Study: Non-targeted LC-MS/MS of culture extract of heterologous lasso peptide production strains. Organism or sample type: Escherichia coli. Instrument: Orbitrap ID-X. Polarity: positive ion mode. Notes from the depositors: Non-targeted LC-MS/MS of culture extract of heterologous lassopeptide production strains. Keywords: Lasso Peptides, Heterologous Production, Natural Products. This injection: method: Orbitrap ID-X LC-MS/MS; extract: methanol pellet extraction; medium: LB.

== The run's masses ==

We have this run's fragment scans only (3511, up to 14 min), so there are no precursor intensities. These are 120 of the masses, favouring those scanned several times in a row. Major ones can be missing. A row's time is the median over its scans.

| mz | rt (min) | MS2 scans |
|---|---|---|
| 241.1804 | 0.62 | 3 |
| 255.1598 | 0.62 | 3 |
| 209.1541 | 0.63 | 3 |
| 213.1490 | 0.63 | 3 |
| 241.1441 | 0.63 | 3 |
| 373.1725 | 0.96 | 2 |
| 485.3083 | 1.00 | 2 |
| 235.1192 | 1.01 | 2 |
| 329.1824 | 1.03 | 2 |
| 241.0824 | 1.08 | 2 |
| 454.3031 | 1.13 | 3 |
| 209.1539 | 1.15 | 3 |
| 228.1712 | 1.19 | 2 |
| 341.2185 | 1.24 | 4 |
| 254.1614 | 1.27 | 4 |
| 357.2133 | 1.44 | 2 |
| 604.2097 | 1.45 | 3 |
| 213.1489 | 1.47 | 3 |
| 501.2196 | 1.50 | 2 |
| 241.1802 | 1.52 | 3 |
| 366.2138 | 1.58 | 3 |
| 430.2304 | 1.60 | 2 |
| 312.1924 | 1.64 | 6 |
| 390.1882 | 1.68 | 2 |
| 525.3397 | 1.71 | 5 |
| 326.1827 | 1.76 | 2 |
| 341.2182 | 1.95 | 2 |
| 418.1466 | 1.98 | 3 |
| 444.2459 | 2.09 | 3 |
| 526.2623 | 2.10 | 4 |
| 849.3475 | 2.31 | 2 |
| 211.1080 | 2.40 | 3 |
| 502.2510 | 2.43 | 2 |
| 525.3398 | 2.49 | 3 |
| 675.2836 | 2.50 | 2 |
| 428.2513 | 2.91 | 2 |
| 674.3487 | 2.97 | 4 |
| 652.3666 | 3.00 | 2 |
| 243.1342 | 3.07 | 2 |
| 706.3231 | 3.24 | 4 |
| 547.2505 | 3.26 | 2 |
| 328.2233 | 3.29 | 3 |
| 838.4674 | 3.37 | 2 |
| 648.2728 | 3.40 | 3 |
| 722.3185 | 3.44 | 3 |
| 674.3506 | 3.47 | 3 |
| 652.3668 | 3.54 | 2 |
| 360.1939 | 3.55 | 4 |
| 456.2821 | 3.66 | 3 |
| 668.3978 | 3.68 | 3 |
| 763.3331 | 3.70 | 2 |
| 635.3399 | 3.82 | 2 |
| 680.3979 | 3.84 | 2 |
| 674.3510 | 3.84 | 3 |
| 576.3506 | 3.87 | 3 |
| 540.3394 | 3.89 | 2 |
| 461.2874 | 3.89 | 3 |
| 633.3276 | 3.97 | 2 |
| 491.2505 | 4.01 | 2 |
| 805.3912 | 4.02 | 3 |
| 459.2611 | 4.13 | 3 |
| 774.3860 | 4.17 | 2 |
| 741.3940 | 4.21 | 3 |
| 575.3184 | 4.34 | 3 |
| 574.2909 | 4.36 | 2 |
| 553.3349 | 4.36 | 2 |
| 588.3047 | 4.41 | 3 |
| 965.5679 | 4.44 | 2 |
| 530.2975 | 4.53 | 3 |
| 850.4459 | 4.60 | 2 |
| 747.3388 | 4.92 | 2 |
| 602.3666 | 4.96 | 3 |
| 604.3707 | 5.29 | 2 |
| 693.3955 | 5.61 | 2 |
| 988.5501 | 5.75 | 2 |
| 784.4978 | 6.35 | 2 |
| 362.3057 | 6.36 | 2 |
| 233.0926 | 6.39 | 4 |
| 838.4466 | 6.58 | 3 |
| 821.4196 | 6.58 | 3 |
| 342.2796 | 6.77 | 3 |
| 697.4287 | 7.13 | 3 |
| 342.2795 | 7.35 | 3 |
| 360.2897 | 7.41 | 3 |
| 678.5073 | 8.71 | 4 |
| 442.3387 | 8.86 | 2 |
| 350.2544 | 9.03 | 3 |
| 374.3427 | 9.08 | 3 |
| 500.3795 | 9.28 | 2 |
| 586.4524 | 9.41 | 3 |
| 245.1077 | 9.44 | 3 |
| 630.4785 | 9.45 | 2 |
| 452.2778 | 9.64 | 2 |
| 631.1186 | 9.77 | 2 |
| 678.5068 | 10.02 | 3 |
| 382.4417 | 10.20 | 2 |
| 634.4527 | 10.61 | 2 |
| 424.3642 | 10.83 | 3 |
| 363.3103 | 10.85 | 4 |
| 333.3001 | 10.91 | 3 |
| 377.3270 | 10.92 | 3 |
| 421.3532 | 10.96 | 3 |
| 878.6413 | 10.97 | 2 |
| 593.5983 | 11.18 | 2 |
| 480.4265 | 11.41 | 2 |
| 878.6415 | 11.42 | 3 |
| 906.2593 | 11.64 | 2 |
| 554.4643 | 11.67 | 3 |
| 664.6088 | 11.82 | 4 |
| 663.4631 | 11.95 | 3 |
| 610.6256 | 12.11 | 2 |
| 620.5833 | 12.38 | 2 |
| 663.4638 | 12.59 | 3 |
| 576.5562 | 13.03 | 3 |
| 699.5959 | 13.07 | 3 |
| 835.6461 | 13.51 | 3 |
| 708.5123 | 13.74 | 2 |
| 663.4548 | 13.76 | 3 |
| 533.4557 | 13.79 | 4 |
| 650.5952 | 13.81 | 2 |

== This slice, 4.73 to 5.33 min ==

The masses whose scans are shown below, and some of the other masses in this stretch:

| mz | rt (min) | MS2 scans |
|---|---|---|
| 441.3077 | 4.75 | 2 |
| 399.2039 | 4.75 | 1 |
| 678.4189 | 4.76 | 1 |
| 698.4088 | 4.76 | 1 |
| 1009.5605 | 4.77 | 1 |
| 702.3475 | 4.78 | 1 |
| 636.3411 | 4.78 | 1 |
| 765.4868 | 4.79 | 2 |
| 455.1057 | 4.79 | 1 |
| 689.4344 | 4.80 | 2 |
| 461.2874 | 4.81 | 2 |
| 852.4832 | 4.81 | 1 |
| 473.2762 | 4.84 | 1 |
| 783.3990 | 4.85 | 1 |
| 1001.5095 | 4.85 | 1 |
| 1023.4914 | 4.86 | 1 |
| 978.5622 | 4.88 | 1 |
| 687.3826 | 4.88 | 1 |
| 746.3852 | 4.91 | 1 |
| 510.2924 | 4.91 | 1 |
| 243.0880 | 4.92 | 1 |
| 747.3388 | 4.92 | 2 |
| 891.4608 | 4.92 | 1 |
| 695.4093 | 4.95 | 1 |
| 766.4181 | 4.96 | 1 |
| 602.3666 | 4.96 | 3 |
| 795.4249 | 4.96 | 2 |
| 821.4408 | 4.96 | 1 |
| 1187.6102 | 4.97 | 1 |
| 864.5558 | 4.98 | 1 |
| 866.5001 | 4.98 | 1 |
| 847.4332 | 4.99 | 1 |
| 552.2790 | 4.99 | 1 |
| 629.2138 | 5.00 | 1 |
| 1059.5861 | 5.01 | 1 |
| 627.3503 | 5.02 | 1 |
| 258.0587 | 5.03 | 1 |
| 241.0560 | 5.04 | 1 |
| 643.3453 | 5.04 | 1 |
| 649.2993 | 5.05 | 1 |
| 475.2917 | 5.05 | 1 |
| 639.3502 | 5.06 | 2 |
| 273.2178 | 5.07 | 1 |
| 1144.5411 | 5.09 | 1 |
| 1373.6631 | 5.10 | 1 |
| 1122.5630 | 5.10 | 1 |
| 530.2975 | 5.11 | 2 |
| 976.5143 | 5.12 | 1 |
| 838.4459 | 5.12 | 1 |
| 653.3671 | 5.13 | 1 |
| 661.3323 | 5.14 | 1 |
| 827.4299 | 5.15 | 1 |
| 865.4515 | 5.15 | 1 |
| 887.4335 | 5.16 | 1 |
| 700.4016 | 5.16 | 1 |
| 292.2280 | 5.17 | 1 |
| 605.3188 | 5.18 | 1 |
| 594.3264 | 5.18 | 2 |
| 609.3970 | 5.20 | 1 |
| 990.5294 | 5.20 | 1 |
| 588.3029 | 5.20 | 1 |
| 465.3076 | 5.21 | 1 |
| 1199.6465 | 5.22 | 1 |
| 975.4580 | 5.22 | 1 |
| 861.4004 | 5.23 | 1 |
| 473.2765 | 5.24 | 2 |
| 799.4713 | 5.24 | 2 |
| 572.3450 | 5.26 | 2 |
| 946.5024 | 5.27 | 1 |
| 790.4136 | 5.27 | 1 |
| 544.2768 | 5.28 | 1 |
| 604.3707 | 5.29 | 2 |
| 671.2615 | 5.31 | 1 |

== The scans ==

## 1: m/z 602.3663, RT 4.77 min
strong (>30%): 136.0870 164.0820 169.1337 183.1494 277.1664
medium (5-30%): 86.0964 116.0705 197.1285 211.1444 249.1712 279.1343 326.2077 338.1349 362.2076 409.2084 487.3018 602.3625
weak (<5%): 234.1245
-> Candidate ion formulas, none certain: C29H52N3O10+ 0.12. Fragments with one fitting formula: 169.1337 C9H17N2O+, 136.0870 C7H10N3+, 116.0705 C5H10NO2+, 86.0964 C5H12N+.

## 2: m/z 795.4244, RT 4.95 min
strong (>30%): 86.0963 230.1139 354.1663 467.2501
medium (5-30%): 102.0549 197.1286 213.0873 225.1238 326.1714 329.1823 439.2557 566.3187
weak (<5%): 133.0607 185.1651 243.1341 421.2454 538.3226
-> C36H59N8O12+; most likely C36H58N8O12 as [M+H]+. No structure assigned.
Chance of each structure for C36H58N8O12 [M+H]+: CCC(C)C(NC(=O)C(CCC(=O)O)NC(=O)C(CC(C)C)NC(=O)C1CCC(=O)N1)C(=O)NC(C(=O)N1CCCC1C(=O)NC(CC(N)=O)C(=O)O)C(C)C (in silico) (8%); CCC(C)C(NC(=O)C1CCC(=O)N1)C(=O)NC(CCC(=O)O)C(=O)NC(C(=O)NC(C(=O)N1CCCC1C(=O)NC(CC(N)=O)C(=O)O)C(C)C)C(C)CC (in silico) (3%); not listed (89%)
Fragment ions: 86.0963 C5H12N+; 102.0549 C4H8NO2+; 133.0607 C4H9N2O3+; 197.1286 C10H17N2O2+; 225.1238 C11H17N2O3+

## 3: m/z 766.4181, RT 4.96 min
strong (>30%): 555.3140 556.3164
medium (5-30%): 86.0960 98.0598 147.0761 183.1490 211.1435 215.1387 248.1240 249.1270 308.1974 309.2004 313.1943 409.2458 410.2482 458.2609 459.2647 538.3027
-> Fragments with one fitting formula: 147.0761 C5H11N2O3+, 98.0598 C5H8NO+, 86.0960 C5H12N+.

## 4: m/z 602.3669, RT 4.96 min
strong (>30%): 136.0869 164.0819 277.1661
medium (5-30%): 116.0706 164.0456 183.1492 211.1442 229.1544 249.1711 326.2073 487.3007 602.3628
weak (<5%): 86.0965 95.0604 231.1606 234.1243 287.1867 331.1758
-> Fragments with one fitting formula: 136.0869 C7H10N3+, 116.0706 C5H10NO2+.

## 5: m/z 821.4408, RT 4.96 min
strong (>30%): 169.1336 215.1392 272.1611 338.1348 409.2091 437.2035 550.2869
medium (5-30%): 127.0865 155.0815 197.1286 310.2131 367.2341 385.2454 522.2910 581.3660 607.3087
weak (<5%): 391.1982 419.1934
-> C38H61N8O12+; most likely C38H60N8O12 as [M+H]+. No structure assigned.
Chance of each structure for C38H60N8O12 [M+H]+: CC(C)CC(NC(=O)C(NC(=O)C1CCCN1C(=O)C(CCC(=O)O)NC(=O)C1CCC(=O)N1)C(C)C)C(=O)NCC(=O)N1CCCC1C(=O)NC(C(=O)O)C(C)C (in silico) (20%); not listed (80%)
Fragment ions: 127.0865 C6H11N2O+; 155.0815 C7H11N2O2+; 169.1336 C9H17N2O+; 197.1286 C10H17N2O2+; 215.1392 C10H19N2O3+; 310.2131 C16H28N3O3+

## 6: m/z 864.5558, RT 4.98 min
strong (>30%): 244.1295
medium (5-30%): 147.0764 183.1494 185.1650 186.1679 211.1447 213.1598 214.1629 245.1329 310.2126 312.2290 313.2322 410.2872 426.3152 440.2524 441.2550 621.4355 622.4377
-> C42H74N9O10+; most likely C42H73N9O10 as [M+H]+. No structure assigned. A better scan would help confirm this.
Fragment ions: 147.0764 C5H11N2O3+; 183.1494 C10H19N2O+; 185.1650 C10H21N2O+; 211.1447 C11H19N2O2+; 213.1598 C11H21N2O2+; 310.2126 C16H28N3O3+; 312.2290 C16H30N3O3+; 313.2322 C12H27N9O+•

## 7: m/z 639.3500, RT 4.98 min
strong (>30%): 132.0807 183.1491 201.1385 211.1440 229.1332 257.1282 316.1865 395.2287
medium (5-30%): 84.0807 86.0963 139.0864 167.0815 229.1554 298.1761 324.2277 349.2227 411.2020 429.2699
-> C33H47N6O7+; most likely C33H46N6O7 as [M+H]+. No structure assigned. A better scan would help confirm this.
Fragment ions: 84.0807 C5H10N+; 86.0963 C5H12N+; 132.0807 C9H10N+; 139.0864 C7H11N2O+; 167.0815 C8H11N2O2+; 183.1491 C10H19N2O+; 201.1385 C13H17N2+; 211.1440 C11H19N2O2+; 229.1332 C14H17N2O+; 229.1554 C11H21N2O3+; 257.1282 C15H17N2O2+; 298.1761 C14H24N3O4+; 316.1865 C14H26N3O5+; 324.2277 C17H30N3O3+; 395.2287 C19H31N4O5+; 411.2020 C22H27N4O4+; 429.2699 C20H37N4O6+

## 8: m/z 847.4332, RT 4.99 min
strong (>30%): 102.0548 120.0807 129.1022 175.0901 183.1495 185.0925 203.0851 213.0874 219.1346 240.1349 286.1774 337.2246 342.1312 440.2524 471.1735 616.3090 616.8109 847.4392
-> Fragments with one fitting formula: 129.1022 C6H13N2O+, 120.0807 C8H10N+, 102.0548 C4H8NO2+.

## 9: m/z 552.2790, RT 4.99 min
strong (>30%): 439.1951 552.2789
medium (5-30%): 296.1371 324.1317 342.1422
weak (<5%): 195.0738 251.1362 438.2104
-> [M+Na]+ of C27H39N5O6; a weak lead is CC(C)CC(NC(=O)C1CCCN1C(=O)C(Cc1ccccc1)NC(=O)C1CCCN1C(=O)CN)C(=O)O or something close to it. Class: Polypeptides.
Fragment ions: 296.1371 C15H19N3NaO2+; 324.1317 C16H19N3NaO3+; 342.1422 C16H21N3NaO4+; 438.2104 C21H29N5NaO4+ loss of C6H10O2; 439.1951 C21H28N4NaO5+ loss of C6H11NO; 552.2789 C27H39N5NaO6+ precursor

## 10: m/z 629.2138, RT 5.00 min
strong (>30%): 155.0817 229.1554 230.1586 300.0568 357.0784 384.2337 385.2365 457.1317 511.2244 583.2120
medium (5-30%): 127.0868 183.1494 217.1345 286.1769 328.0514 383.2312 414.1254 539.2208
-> Fragments with one fitting formula: 155.0817 C7H11N2O2+, 127.0868 C6H11N2O+.

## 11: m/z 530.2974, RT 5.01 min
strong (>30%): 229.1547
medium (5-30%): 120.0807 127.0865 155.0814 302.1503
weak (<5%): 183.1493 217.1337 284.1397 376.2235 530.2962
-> C27H40N5O6+; most likely C27H39N5O6 as [M+H]+. No structure assigned.
Chance of each structure for C27H39N5O6 [M+H]+: CCC(C)C(NC(=O)C1CCCN1C(=O)C(Cc1ccccc1)NC(=O)C1CCCN1C(=O)CN)C(=O)O (49%); CC(C)CC(NC(=O)C1CCCN1C(=O)C(Cc1ccccc1)NC(=O)C1CCCN1C(=O)CN)C(=O)O (21%); not listed (30%)
Fragment ions: 120.0807 C8H10N+; 127.0865 C6H11N2O+; 155.0814 C7H11N2O2+; 229.1547 C11H21N2O3+; 302.1503 C16H20N3O3+; 376.2235 C20H30N3O4+ loss of C7H10N2O2; 530.2962 C27H40N5O6+ precursor

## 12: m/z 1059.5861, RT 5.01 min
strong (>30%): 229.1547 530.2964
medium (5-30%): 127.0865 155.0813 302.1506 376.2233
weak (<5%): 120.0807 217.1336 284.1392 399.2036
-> Appears at about the same time as scan 9, and together they fit one molecule, C27H39N5O6, as [M+Na]+ there and [2M+H]+ here. The ion is then C54H79N10O12+.
Fragment ions: 127.0865 C6H11N2O+; 155.0813 C7H11N2O2+; 229.1547 C11H21N2O3+; 302.1506 C16H20N3O3+

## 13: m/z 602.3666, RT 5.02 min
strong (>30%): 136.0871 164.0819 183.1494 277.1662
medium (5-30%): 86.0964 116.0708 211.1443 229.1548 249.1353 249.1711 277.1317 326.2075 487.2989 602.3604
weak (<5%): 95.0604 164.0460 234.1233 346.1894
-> Fragments with one fitting formula: 136.0871 C7H10N3+, 116.0708 C5H10NO2+, 86.0964 C5H12N+.

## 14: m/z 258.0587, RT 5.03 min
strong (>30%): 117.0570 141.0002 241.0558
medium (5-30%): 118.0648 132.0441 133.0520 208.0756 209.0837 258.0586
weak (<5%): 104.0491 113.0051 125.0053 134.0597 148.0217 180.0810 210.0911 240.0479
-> C14H12NO2S+; most likely C14H11NO2S as [M+H]+. No structure assigned. Class: Indoles and derivatives.
Chance of each structure for C14H11NO2S [M+H]+: O=S(c1ccc(O)cc1)c1c[nH]c2ccccc12 (in silico) (21%); not listed (79%)
Fragment ions: 117.0570 C8H7N+•; 118.0648 C8H8N+ loss of C6H4O2S; 132.0441 C8H6NO+ loss of C6H6OS; 134.0597 C8H8NO+ loss of C6H4OS; 141.0002 C6H5O2S+ loss of C8H7N; 208.0756 C14H10NO+ loss of H2OS; 241.0558 C14H11NOS+•; 258.0586 C14H12NO2S+ precursor

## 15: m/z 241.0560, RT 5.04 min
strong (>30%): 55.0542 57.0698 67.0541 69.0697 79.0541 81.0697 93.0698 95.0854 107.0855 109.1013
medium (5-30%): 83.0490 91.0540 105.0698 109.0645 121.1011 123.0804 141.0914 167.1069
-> Candidate ion formulas, none certain: C8H17O4S2+ 0.47; C7H13O9+ 0.45.

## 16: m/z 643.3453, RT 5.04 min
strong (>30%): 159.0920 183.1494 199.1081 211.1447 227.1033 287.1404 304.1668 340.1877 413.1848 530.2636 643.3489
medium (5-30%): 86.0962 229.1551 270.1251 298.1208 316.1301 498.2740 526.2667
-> Composition C32H47N6O8+; not identified further. Class: Polypeptides.
Fragment ions: 86.0962 C5H12N+; 159.0920 C10H11N2+; 183.1494 C10H19N2O+; 199.1081 C9H15N2O3+; 211.1447 C11H19N2O2+; 229.1551 C11H21N2O3+; 270.1251 C17H18O3+•; 287.1404 C19H17N3+•; 413.1848 C23H27NO6+•; 498.2740 C31H36N3O3+; 526.2667 C27H36N5O6+ loss of C5H11NO2; 530.2636 C31H36N3O5+; 643.3489 C32H47N6O8+ precursor

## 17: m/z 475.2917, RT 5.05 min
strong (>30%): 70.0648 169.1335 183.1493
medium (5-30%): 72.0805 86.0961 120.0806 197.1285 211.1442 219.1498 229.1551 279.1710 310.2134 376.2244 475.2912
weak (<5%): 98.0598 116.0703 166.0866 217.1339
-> C25H39N4O5+; most likely C25H38N4O5 as [M+H]+. No structure assigned. Class: Polypeptides.
Chance of each structure for C25H38N4O5 [M+H]+: CC(C)CC(NC(=O)C1CCCN1C(=O)C(N)C(C)C)C(=O)NC(Cc1ccccc1)C(=O)O (in silico) (9%); CCC(C)C(NC(=O)C1CCCN1C(=O)C(N)C(C)C)C(=O)NC(Cc1ccccc1)C(=O)O (in silico) (4%); not listed (87%)
Fragment ions: 70.0648 C4H8N+; 72.0805 C4H10N+; 86.0961 C5H12N+; 120.0806 C8H10N+; 169.1335 C9H17N2O+; 183.1493 C10H19N2O+; 197.1285 C10H17N2O2+; 211.1442 C11H19N2O2+; 219.1498 C13H19N2O+; 229.1551 C11H21N2O3+; 279.1710 C15H23N2O3+ loss of C10H16N2O2; 475.2912 C25H39N4O5+ precursor

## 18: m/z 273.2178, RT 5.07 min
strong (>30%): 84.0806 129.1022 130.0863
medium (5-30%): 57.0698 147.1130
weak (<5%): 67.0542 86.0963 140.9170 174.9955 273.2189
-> Putatively Lys-C8:0 (C14H28N2O3, [M+H]+): CCCCCCCC(=O)NC(CCCCN)C(=O)O.
Fragment ions: 57.0698 C4H9+ (*CCCC); 67.0542 C5H7+; 84.0806 C5H10N+ loss of C9H19NO3; 129.1022 C6H13N2O+ loss of C8H16O2; 130.0863 C6H12NO2+ (*C(CCCCN)C(=O)O); 147.1130 C6H15N2O2+ (*NC(CCCCN)C(=O)O); 273.2189 C14H29N2O3+ precursor

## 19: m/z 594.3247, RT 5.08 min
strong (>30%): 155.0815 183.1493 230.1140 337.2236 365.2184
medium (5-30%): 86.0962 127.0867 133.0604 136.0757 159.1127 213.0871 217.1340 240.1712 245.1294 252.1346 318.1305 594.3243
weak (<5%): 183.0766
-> [M+H]+ of C27H43N7O8; a weak lead is CCC(C)C(NC(=O)C1CCCN1C(=O)CNC(=O)C1CCCN1)C(=O)N1CCCC1C(=O)NC(CC(N)=O)C(=O)O or something close to it.
Chance of each structure for C27H43N7O8 [M+H]+: CCC(C)C(NC(=O)C1CCCN1C(=O)CNC(=O)C1CCCN1)C(=O)N1CCCC1C(=O)NC(CC(N)=O)C(=O)O (40%); CC(C)CC(NC(=O)C1CCCN1C(=O)CNC(=O)C1CCCN1)C(=O)N1CCCC1C(=O)NC(CC(N)=O)C(=O)O (in silico) (4%); not listed (56%)
Fragment ions: 86.0962 C5H12N+; 127.0867 C6H11N2O+; 133.0604 C4H9N2O3+; 136.0757 C8H10NO+; 155.0815 C7H11N2O2+; 159.1127 C7H15N2O2+; 183.0766 C8H11N2O3+; 183.1493 C10H19N2O+; 213.0871 C9H13N2O4+; 217.1340 C13H17N2O+; 240.1712 C12H22N3O2+; 245.1294 C14H17N2O2+; 252.1346 C12H18N3O3+; 337.2236 C17H29N4O3+; 594.3243 C27H44N7O8+ precursor

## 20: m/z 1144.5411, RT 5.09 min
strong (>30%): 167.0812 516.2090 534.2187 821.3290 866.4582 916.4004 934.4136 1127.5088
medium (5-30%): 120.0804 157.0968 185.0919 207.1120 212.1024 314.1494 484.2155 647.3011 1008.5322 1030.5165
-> Fragments with one fitting formula: 167.0812 C8H11N2O2+, 157.0968 C7H13N2O2+, 120.0804 C8H10N+.

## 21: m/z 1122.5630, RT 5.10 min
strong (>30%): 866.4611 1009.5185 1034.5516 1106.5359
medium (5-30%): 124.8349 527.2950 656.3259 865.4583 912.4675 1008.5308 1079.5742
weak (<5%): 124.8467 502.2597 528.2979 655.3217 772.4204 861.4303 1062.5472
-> [M+Na]+ of C55H77N11O13; a weak lead is CCC(C)C(NC(=O)C1CCCN1C(=O)CNC(=O)C1CCCN1C(=O)C(Cc1ccccc1)NC(=O)C1CCCN1C(=O)C(Cc1ccc(O)cc1)NC(=O)C(N)C(C)C)C(=O)N1CCCC1C(=O)NC(CC(N)=O)C(=O)O or something close to it. Class: Carboxylic acids and derivatives. This ion alone may not settle the call.
Fragment ions: 1106.5359 C55H75N10NaO13+•

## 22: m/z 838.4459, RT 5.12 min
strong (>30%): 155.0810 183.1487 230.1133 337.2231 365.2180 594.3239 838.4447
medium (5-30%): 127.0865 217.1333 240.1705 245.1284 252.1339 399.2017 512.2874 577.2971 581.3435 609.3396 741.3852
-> C41H60N9O10+; most likely C41H59N9O10 as [M+H]+. No structure assigned. Class: Peptidomimetics.
Chance of each structure for C41H59N9O10 [M+H]+: CCC(C)C(NC(=O)C1CCCN1C(=O)CNC(=O)C1CCCN1C(=O)C(Cc1ccccc1)NC(=O)C1CCCN1)C(=O)N1CCCC1C(=O)NC(CC(N)=O)C(=O)O (52%); CC(C)CC(NC(=O)C1CCCN1C(=O)CNC(=O)C1CCCN1C(=O)C(Cc1ccccc1)NC(=O)C1CCCN1)C(=O)N1CCCC1C(=O)NC(CC(N)=O)C(=O)O (in silico) (5%); not listed (43%)
Fragment ions: 127.0865 C6H11N2O+; 155.0810 C7H11N2O2+; 183.1487 C10H19N2O+; 217.1333 C13H17N2O+; 230.1133 C9H16N3O4+; 240.1705 C12H22N3O2+; 245.1284 C14H17N2O2+; 252.1339 C12H18N3O3+; 577.2971 C27H41N6O8+; 594.3239 C27H44N7O8+; 838.4447 C41H60N9O10+ precursor

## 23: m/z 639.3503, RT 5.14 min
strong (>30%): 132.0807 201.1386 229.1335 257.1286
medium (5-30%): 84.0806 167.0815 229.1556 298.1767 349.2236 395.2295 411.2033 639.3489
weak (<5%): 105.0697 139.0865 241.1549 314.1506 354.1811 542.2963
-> C33H47N6O7+; most likely C33H46N6O7 as [M+H]+. No structure assigned.
Fragment ions: 84.0806 C5H10N+; 132.0807 C9H10N+; 139.0865 C7H11N2O+; 167.0815 C8H11N2O2+; 201.1386 C13H17N2+; 229.1335 C14H17N2O+; 257.1286 C15H17N2O2+; 298.1767 C14H24N3O4+; 349.2236 C18H29N4O3+; 395.2295 C19H31N4O5+; 411.2033 C22H27N4O4+; 639.3489 C33H47N6O7+ precursor

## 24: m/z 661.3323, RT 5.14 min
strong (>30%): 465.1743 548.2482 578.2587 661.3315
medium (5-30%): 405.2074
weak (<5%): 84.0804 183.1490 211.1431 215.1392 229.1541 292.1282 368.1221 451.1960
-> Elutes with scan 7, and together they fit one molecule, C33H46N6O7, as [M+H]+ there and [M+Na]+ here. So this ion is probably C33H46N6NaO7+.
Fragment ions: 84.0804 C5H10N+; 368.1221 C17H19N3NaO5+; 465.1743 C22H26N4NaO6+ loss of C11H20N2O; 661.3315 C33H46N6NaO7+ precursor

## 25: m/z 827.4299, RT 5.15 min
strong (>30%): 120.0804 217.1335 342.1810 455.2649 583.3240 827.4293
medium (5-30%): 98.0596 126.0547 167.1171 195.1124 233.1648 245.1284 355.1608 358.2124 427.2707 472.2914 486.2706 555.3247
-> C40H59N8O11+; most likely C40H58N8O11 as [M+H]+. No structure assigned.
Fragment ions: 98.0596 C5H8NO+; 120.0804 C8H10N+; 126.0547 C6H8NO2+; 167.1171 C9H15N2O+; 195.1124 C10H15N2O2+; 217.1335 C13H17N2O+; 233.1648 C14H21N2O+; 245.1284 C14H17N2O2+; 342.1810 C19H24N3O3+; 358.2124 C20H28N3O3+; 427.2707 C24H35N4O3+; 827.4293 C40H59N8O11+ precursor

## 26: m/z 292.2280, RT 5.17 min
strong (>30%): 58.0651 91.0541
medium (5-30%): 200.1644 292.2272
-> C18H30NO2+; most likely C18H30NO2 as [M]+. No structure assigned. Class: Benzene and substituted derivatives.
Chance of each structure for C18H30NO2 [M]+: C[N+](C)(CCCCCCCCC(=O)O)Cc1ccccc1 (in silico) (13%); not listed (87%)
Fragment ions: 58.0651 C3H8N+; 91.0541 C7H7+; 200.1644 C11H22NO2+ loss of C7H8; 292.2272 C18H30NO2+ precursor

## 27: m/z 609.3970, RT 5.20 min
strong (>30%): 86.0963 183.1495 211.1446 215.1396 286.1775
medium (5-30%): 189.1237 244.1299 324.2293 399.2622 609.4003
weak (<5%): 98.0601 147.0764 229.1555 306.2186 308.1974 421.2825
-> C30H53N6O7+; most likely C30H52N6O7 as [M+H]+. No structure assigned.
Fragment ions: 86.0963 C5H12N+; 183.1495 C10H19N2O+; 189.1237 C8H17N2O3+; 211.1446 C11H19N2O2+; 215.1396 C10H19N2O3+; 229.1555 C11H21N2O3+; 244.1299 C10H18N3O4+; 609.4003 C30H53N6O7+ precursor

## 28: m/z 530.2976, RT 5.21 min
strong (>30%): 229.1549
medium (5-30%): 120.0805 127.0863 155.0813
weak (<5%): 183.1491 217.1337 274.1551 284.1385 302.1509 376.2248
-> C27H40N5O6+; most likely C27H39N5O6 as [M+H]+. No structure assigned.
Chance of each structure for C27H39N5O6 [M+H]+: CCC(C)C(NC(=O)C1CCCN1C(=O)C(Cc1ccccc1)NC(=O)C1CCCN1C(=O)CN)C(=O)O (49%); CC(C)CC(NC(=O)C1CCCN1C(=O)C(Cc1ccccc1)NC(=O)C1CCCN1C(=O)CN)C(=O)O (21%); not listed (30%)
Fragment ions: 120.0805 C8H10N+; 127.0863 C6H11N2O+; 155.0813 C7H11N2O2+; 229.1549 C11H21N2O3+

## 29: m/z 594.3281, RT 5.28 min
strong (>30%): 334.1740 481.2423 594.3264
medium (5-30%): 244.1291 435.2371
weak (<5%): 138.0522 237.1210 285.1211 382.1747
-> [M+Na]+ of C30H45N5O6; a weak lead is CC(C)CC(NC(=O)C(Cc1ccccc1)NC(=O)C1CCCN1C(=O)C1CCCN1C(=O)C(N)C(C)C)C(=O)O or something close to it.
Chance of each structure for C30H45N5O6 [M+Na]+: CC(C)CC(NC(=O)C(Cc1ccccc1)NC(=O)C1CCCN1C(=O)C1CCCN1C(=O)C(N)C(C)C)C(=O)O (37%); CCC(C)C(NC(=O)C(Cc1ccccc1)NC(=O)C1CCCN1C(=O)C1CCCN1C(=O)C(N)C(C)C)C(=O)O (in silico) (7%); not listed (56%)
Fragment ions: 237.1210 C10H18N2NaO3+; 244.1291 C10H18N3O4+; 334.1740 C15H25N3NaO4+; 594.3264 C30H45N5NaO6+ precursor

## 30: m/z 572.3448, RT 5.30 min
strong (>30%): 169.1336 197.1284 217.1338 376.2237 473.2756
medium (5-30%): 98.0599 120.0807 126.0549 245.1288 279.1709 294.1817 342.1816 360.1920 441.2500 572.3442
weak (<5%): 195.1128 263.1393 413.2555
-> Appears at about the same time as scan 29, and together they fit one molecule, C30H45N5O6, as [M+Na]+ there and [M+H]+ here. [M+H]+ of C30H45N5O6; a weak lead is CC(C)CC(NC(=O)C(Cc1ccccc1)NC(=O)C1CCCN1C(=O)C1CCCN1C(=O)C(N)C(C)C)C(=O)O or something close to it. Class: Polypeptides.
Fragment ions: 98.0599 C5H8NO+; 120.0807 C8H10N+; 126.0549 C6H8NO2+; 169.1336 C9H17N2O+; 195.1128 C10H15N2O2+; 197.1284 C10H17N2O2+; 217.1338 C13H17N2O+; 245.1288 C14H17N2O2+; 279.1709 C15H23N2O3+; 294.1817 C15H24N3O3+; 342.1816 C19H24N3O3+; 360.1920 C19H26N3O4+; 376.2237 C20H30N3O4+ loss of C10H16N2O2; 441.2500 C24H33N4O4+ loss of C6H13NO2; 473.2756 C25H37N4O5+ loss of C5H9NO; 572.3442 C30H46N5O6+ precursor

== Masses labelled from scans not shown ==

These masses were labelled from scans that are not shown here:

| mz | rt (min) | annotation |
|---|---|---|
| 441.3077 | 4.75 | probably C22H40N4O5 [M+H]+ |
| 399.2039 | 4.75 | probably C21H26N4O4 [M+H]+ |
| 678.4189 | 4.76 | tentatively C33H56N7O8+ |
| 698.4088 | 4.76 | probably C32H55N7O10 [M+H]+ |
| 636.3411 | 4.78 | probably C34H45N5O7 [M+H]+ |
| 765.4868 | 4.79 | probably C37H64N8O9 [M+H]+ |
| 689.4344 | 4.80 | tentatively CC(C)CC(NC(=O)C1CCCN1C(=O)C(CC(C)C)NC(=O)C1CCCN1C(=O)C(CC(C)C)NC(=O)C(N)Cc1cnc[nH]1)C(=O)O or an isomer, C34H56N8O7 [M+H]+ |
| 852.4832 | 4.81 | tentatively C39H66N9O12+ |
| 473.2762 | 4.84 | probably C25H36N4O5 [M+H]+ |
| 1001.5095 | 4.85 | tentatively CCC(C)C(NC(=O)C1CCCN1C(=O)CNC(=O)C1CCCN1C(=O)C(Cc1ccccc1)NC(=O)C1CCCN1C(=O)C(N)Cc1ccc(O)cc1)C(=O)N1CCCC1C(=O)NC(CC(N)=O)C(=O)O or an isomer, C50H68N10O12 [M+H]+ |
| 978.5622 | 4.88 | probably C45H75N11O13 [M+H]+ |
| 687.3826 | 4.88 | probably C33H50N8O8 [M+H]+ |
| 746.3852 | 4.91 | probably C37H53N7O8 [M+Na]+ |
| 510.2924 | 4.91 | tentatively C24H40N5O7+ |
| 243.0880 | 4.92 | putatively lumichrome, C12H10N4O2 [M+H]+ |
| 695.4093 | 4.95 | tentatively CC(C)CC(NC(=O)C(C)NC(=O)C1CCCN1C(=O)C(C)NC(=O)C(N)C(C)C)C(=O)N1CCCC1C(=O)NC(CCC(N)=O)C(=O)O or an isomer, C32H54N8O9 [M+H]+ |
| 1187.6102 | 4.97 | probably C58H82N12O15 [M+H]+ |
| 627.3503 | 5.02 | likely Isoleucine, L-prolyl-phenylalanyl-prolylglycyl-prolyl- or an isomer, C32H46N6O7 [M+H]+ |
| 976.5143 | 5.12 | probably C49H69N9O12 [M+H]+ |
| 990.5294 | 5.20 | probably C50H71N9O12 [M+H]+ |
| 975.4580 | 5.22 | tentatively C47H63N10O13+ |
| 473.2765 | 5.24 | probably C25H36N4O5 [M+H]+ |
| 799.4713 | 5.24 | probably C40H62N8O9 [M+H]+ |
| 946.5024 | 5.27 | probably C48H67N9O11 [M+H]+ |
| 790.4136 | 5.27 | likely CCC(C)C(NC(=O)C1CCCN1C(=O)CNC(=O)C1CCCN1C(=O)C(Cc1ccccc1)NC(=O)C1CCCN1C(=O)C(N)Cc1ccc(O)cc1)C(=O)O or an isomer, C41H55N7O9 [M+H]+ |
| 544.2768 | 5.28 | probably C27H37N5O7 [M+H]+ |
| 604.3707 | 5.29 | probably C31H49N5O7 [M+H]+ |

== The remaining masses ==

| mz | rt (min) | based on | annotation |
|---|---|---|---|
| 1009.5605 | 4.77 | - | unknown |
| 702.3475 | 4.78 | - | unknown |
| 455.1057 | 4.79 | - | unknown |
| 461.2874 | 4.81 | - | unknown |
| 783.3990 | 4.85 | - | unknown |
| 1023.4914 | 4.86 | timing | probably [M+Na]+ of the molecule that gives 1001.5095 (C50H68N10O12) |
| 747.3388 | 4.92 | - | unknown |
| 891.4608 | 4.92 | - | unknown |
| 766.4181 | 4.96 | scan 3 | unknown |
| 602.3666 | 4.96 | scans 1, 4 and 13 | unknown |
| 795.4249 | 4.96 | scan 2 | probably C36H58N8O12 [M+H]+ |
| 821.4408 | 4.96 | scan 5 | probably C38H60N8O12 [M+H]+ |
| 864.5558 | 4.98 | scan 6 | probably C42H73N9O10 [M+H]+ |
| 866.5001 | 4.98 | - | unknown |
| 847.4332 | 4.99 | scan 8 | unknown |
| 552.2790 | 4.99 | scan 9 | tentatively CC(C)CC(NC(=O)C1CCCN1C(=O)C(Cc1ccccc1)NC(=O)C1CCCN1C(=O)CN)C(=O)O or an isomer, C27H39N5O6 [M+Na]+ |
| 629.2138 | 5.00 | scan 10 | unknown |
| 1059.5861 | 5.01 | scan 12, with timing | probably [2M+H]+ of the molecule that gives 552.2790 (C27H39N5O6) |
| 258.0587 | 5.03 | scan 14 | probably C14H11NO2S [M+H]+ |
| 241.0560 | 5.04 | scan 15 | unknown |
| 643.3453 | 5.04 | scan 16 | C32H47N6O8+ |
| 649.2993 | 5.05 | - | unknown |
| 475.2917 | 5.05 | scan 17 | probably C25H38N4O5 [M+H]+ |
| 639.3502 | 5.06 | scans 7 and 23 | probably C33H46N6O7 [M+H]+ |
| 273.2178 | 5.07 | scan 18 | putatively Lys-C8:0, C14H28N2O3 [M+H]+ |
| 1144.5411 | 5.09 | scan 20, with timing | probably [M+2Na-H]+ of the molecule that gives 1122.5630 (C55H77N11O13) |
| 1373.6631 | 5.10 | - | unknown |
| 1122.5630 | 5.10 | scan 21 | tentatively CCC(C)C(NC(=O)C1CCCN1C(=O)CNC(=O)C1CCCN1C(=O)C(Cc1ccccc1)NC(=O)C1CCCN1C(=O)C(Cc1ccc(O)cc1)NC(=O)C(N)C(C)C)C(=O)N1CCCC1C(=O)NC(CC(N)=O)C(=O)O or an isomer, C55H77N11O13 [M+Na]+ |
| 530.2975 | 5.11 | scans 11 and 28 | probably C27H39N5O6 [M+H]+ |
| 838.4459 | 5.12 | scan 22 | probably C41H59N9O10 [M+H]+ |
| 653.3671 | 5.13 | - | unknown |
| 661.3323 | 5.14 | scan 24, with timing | probably [M+Na]+ of the molecule that gives 639.3502 (C33H46N6O7) |
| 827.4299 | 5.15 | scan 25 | probably C40H58N8O11 [M+H]+ |
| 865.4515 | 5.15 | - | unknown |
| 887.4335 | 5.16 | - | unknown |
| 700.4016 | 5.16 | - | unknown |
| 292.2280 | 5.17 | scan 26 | probably C18H30NO2 [M]+ |
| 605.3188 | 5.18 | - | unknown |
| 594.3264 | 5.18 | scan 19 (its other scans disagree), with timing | tentatively CCC(C)C(NC(=O)C1CCCN1C(=O)CNC(=O)C1CCCN1)C(=O)N1CCCC1C(=O)NC(CC(N)=O)C(=O)O or an isomer, C27H43N7O8 [M+H]+, though it may just be [M+Na]+ of the molecule that gives 572.3450 (C30H45N5O6) |
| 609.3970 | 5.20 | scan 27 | probably C30H52N6O7 [M+H]+ |
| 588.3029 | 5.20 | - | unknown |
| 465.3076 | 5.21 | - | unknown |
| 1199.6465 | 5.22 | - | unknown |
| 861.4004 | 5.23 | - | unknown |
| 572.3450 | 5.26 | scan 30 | tentatively CC(C)CC(NC(=O)C(Cc1ccccc1)NC(=O)C1CCCN1C(=O)C1CCCN1C(=O)C(N)C(C)C)C(=O)O or an isomer, C30H45N5O6 [M+H]+ |
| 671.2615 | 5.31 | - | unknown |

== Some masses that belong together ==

- At 4.85 min, 2 masses probably come from one molecule, tentatively CCC(C)C(NC(=O)C1CCCN1C(=O)CNC(=O)C1CCCN1C(=O)C(Cc1ccccc1)NC(=O)C1CCCN1C(=O)C(N)Cc1ccc(O)cc1)C(=O)N1CCCC1C(=O)NC(CC(N)=O)C(=O)O or an isomer (C50H68N10O12): 1001.5095 [M+H]+ and 1023.4914 [M+Na]+.
- At 4.99 min, 2 masses probably come from one molecule, tentatively CC(C)CC(NC(=O)C1CCCN1C(=O)C(Cc1ccccc1)NC(=O)C1CCCN1C(=O)CN)C(=O)O or an isomer (C27H39N5O6): 552.2790 [M+Na]+ and 1059.5861 [2M+H]+.
- At 5.06 min, 2 masses probably come from one molecule, C33H46N6O7: 639.3502 [M+H]+ and 661.3323 [M+Na]+.
- At 5.10 min, 2 masses probably come from one molecule, tentatively CCC(C)C(NC(=O)C1CCCN1C(=O)CNC(=O)C1CCCN1C(=O)C(Cc1ccccc1)NC(=O)C1CCCN1C(=O)C(Cc1ccc(O)cc1)NC(=O)C(N)C(C)C)C(=O)N1CCCC1C(=O)NC(CC(N)=O)C(=O)O or an isomer (C55H77N11O13): 1122.5630 [M+Na]+ and 1144.5411 [M+2Na-H]+.